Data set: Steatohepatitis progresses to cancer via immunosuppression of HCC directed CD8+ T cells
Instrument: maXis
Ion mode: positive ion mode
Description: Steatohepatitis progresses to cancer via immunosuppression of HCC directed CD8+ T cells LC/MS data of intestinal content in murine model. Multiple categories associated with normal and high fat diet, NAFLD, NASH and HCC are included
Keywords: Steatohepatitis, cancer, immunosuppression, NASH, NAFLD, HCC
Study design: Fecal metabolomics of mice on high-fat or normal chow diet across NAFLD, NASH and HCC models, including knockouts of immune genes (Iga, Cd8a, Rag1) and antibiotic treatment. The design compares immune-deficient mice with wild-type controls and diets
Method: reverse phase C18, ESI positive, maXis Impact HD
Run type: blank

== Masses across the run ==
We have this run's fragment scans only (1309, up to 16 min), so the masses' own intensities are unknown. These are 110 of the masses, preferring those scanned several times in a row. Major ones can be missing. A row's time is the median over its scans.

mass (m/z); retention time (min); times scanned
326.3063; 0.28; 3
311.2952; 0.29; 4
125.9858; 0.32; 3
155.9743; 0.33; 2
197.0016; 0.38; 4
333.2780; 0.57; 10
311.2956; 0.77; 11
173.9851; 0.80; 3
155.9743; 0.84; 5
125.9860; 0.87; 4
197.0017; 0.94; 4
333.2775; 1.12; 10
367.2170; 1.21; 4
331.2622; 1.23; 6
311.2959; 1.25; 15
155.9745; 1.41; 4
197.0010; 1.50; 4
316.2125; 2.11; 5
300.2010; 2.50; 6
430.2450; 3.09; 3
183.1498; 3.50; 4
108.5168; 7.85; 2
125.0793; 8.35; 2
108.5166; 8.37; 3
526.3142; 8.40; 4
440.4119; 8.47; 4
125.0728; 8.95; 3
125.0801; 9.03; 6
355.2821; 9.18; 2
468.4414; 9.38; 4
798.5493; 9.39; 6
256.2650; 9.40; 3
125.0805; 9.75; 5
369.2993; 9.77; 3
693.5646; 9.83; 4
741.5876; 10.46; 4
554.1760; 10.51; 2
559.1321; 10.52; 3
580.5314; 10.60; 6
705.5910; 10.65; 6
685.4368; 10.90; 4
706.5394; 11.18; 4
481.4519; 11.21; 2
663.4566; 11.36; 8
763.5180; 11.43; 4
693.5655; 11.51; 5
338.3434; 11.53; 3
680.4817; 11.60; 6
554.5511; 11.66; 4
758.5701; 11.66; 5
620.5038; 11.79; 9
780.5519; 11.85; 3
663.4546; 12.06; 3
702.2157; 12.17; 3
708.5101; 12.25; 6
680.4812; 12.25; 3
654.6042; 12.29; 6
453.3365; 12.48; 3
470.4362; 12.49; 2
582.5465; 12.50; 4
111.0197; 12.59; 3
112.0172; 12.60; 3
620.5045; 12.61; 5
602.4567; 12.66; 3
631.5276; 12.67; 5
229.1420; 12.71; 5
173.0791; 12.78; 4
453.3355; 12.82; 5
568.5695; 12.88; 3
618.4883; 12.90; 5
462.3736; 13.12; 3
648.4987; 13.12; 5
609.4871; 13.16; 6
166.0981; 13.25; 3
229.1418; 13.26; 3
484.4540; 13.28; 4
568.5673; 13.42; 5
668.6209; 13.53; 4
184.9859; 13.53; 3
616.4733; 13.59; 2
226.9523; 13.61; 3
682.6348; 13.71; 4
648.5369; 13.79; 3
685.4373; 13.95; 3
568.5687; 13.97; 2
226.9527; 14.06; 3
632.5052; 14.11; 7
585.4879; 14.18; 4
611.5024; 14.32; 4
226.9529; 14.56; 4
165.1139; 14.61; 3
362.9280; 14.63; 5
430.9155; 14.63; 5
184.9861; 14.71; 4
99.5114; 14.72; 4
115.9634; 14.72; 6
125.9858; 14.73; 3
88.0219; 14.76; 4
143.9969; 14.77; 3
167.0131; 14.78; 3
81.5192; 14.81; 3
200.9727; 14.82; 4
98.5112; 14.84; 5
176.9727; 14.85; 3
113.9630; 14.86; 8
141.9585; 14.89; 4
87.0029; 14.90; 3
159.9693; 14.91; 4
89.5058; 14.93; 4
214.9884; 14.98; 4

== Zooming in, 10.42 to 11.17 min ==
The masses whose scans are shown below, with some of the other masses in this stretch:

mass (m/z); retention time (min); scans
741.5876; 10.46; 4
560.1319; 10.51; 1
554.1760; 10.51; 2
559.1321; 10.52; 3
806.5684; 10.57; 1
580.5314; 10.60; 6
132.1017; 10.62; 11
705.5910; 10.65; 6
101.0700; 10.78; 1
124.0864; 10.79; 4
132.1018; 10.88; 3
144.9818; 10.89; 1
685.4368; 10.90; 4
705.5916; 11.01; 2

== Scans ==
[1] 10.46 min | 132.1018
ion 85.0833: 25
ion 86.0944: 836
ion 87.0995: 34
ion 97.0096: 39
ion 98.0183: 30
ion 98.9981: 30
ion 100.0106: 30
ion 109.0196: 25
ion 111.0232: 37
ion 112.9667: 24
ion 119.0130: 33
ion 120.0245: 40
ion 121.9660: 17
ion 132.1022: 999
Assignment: Ion formula C6H14NO2+; adduct and structure open. This scan alone may not settle the call.

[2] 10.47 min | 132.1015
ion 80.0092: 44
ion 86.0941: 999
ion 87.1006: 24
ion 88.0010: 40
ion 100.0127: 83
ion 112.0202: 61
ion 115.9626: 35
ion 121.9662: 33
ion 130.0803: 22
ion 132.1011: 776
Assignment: Tentative composition C6H14NO2+. This scan alone may not settle the call.

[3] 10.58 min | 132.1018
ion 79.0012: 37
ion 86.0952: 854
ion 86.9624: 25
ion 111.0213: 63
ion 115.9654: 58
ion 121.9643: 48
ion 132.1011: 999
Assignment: Tentatively Leucine, CC(C)CC(N)C(=O)O or a related isomer (C6H13NO2, [M+H]+).
Assigned peaks: 86.0952 C5H12N+ (loss of CH2O2); 132.1011 C6H14NO2+ precursor

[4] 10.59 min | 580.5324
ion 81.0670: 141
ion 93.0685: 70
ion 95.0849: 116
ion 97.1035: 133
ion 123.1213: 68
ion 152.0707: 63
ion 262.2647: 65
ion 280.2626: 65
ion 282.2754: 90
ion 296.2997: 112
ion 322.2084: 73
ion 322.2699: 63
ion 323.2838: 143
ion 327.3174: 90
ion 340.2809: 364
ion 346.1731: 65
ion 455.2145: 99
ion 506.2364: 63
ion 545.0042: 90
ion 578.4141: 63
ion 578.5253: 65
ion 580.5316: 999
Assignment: No annotation.

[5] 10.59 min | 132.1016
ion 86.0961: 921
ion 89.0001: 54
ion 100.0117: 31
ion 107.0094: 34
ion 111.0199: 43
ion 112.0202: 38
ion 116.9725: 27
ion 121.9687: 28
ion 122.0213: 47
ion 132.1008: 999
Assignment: C6H14NO2+; most likely C6H13NO2 as [M+H]+. No structure assigned. This scan alone may not settle the call.
Assigned peaks: 86.0961 C5H12N+ (loss of CH2O2); 132.1008 C6H14NO2+ precursor
Possible structures for C6H13NO2 [M+H]+ (probability): Leucine, CC(C)CC(N)C(=O)O (45%); Isoleucine, CCC(C)C(N)C(=O)O (9%); none of these (46%)

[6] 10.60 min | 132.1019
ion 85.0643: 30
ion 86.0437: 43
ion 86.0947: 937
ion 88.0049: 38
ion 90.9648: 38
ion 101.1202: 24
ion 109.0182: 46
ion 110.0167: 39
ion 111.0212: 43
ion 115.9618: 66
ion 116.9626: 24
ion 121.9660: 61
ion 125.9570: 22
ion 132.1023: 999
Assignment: C6H14NO2+; most likely C6H13NO2 as [M+H]+. No structure assigned. This scan alone may not settle the call.
Assigned peaks: 86.0947 C5H12N+ (loss of CH2O2); 132.1023 C6H14NO2+ precursor
Possible structures for C6H13NO2 [M+H]+ (probability): Leucine, CC(C)CC(N)C(=O)O (47%); Isoleucine, CCC(C)C(N)C(=O)O (6%); none of these (47%)

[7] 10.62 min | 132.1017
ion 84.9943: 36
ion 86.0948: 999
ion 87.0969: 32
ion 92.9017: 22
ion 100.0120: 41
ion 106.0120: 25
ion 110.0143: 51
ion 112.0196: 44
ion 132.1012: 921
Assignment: Tentatively Leucine, CC(C)CC(N)C(=O)O or a related isomer (C6H13NO2, [M+H]+). Likely class: Carboxylic acids and derivatives.
Assigned peaks: 86.0948 C5H12N+ (loss of CH2O2); 132.1012 C6H14NO2+ precursor

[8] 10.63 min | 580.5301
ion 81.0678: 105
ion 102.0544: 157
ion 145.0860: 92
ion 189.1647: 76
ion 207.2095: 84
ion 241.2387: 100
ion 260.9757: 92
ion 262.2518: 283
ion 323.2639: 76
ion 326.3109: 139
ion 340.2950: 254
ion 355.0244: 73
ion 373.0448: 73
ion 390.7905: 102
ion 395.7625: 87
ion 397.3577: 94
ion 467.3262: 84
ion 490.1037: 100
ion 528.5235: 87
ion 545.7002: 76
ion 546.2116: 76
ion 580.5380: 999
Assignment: Small ions: 102.0544 C4H8NO2+. Formula candidates: C36H70NO4+ 0.48.

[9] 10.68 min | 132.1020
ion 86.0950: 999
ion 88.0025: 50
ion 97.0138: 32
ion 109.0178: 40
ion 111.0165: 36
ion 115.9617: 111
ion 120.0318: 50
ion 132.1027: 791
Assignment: Tentatively Leucine, CC(C)CC(N)C(=O)O or a related isomer (C6H13NO2, [M+H]+). Likely class: Carboxylic acids and derivatives.
Assigned peaks: 86.0950 C5H12N+ (loss of CH2O2); 132.1027 C6H14NO2+ precursor

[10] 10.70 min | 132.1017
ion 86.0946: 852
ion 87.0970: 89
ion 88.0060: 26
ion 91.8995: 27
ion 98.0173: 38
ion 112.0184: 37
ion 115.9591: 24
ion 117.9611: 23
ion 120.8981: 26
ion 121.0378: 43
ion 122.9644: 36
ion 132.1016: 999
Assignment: C6H14NO2+; most likely C6H13NO2 as [M+H]+. No structure assigned. This scan alone may not settle the call.
Assigned peaks: 86.0946 C5H12N+ (loss of CH2O2); 132.1016 C6H14NO2+ precursor
Possible structures for C6H13NO2 [M+H]+ (probability): Leucine, CC(C)CC(N)C(=O)O (47%); Isoleucine, CCC(C)C(N)C(=O)O (6%); none of these (47%)

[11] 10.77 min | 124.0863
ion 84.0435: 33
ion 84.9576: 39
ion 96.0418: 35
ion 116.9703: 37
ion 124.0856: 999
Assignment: Ion formula C6H10N3+; adduct and structure open. This scan alone may not settle the call.

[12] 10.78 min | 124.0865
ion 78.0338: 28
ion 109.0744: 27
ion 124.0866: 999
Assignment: Tentative composition C6H10N3+. This scan alone may not settle the call.
Assigned peaks: 78.0338 C5H4N+ (loss of CH6N2); 124.0866 C6H10N3+ precursor
Possible structures for C6H9N3 [M+H]+ (probability): 4-methylpyridine-2,3-diamine, Cc1ccnc(N)c1N (10%); none of these (90%)

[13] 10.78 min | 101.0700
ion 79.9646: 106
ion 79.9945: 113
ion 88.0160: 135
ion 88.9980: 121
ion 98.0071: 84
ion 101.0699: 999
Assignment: Ion formula C4H9N2O+; adduct and structure open. This scan alone may not settle the call.

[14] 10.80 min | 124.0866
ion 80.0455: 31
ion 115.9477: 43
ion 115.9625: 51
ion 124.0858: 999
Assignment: Tentative composition C6H10N3+. This scan alone may not settle the call.

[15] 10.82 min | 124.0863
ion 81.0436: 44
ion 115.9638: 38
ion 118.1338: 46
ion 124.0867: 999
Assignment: Tentative composition C6H10N3+. This scan alone may not settle the call.

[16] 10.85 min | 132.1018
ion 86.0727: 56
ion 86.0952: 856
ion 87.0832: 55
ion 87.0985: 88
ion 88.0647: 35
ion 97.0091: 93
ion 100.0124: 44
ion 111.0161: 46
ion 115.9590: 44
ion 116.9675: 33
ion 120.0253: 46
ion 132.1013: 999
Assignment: C6H14NO2+; most likely C6H13NO2 as [M+H]+. No structure assigned. Likely class: Carboxylic acids and derivatives. This scan alone may not settle the call.
Assigned peaks: 86.0952 C5H12N+ (loss of CH2O2); 132.1013 C6H14NO2+ precursor
Possible structures for C6H13NO2 [M+H]+ (probability): Leucine, CC(C)CC(N)C(=O)O (31%); none of these (69%)

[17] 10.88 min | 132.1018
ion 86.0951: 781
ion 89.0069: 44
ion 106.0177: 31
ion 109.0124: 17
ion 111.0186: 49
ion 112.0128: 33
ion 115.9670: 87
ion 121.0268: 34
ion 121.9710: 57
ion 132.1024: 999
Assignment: C6H14NO2+; most likely C6H13NO2 as [M+H]+. No structure assigned. Likely class: Carboxylic acids and derivatives. This scan alone may not settle the call.
Assigned peaks: 86.0951 C5H12N+ (loss of CH2O2); 132.1024 C6H14NO2+ precursor
Possible structures for C6H13NO2 [M+H]+ (probability): Leucine, CC(C)CC(N)C(=O)O (39%); Isoleucine, CCC(C)C(N)C(=O)O (11%); none of these (50%)

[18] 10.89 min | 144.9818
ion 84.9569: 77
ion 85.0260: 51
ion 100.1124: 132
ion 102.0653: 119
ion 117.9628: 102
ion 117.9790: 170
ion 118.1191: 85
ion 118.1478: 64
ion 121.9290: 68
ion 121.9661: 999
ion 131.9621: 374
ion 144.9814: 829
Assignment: Reads as inorganic or metal-containing ion.

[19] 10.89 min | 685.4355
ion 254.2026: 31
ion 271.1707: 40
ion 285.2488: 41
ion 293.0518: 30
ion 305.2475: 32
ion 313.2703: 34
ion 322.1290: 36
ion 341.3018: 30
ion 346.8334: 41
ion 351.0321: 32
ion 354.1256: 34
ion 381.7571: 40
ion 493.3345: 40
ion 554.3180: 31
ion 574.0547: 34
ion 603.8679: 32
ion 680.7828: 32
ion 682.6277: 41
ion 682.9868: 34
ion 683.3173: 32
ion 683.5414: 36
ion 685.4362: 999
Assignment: Tentative composition C42H63NaO4P+. Another ion of the same compound would help confirm this.

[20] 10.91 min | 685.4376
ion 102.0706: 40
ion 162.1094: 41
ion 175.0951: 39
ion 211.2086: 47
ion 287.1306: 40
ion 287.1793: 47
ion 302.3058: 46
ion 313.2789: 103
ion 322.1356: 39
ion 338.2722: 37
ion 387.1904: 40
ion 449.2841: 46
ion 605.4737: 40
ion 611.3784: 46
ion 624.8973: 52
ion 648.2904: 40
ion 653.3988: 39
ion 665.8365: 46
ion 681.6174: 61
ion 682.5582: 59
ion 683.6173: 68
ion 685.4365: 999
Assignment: Tentative composition C42H63NaO4P+. Another ion of the same compound would help confirm this.

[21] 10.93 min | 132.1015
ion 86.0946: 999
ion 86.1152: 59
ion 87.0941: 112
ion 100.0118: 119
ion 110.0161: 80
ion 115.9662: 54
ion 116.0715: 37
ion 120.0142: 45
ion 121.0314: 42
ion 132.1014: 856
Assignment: Ion formula C6H14NO2+; adduct and structure open. This scan alone may not settle the call.

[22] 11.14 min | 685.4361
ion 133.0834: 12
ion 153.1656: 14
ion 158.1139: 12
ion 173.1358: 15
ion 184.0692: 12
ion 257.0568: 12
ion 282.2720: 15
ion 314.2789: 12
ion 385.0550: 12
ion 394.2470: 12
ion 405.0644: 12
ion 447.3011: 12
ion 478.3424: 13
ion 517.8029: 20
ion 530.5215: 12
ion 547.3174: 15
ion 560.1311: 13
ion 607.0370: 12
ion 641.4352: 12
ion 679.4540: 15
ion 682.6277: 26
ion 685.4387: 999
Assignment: Ion formula C42H63NaO4P+; adduct and structure open. Another ion of the same compound would help confirm this.

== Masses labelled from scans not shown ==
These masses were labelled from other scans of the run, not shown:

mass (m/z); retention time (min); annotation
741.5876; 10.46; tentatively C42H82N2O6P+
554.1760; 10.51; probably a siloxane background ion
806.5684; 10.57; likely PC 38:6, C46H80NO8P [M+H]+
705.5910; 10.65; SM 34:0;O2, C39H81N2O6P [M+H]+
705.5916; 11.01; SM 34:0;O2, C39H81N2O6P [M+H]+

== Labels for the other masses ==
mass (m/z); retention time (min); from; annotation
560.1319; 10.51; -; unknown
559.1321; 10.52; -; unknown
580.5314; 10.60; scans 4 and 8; unknown
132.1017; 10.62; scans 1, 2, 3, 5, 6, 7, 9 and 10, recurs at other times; tentatively Leucine or an isomer, C6H13NO2 [M+H]+ (perhaps background, or a peak's tail)
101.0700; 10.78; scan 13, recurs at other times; probably C4H9N2O+ (perhaps background, or a peak's tail)
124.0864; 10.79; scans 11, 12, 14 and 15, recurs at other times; probably C6H10N3+ (perhaps background, or a peak's tail)
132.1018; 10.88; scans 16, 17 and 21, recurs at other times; probably C6H13NO2 [M+H]+ (perhaps background, or a peak's tail)
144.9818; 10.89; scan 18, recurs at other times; probably an inorganic or metal-containing ion (perhaps background, or a peak's tail)
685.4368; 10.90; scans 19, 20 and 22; tentatively C42H63NaO4P+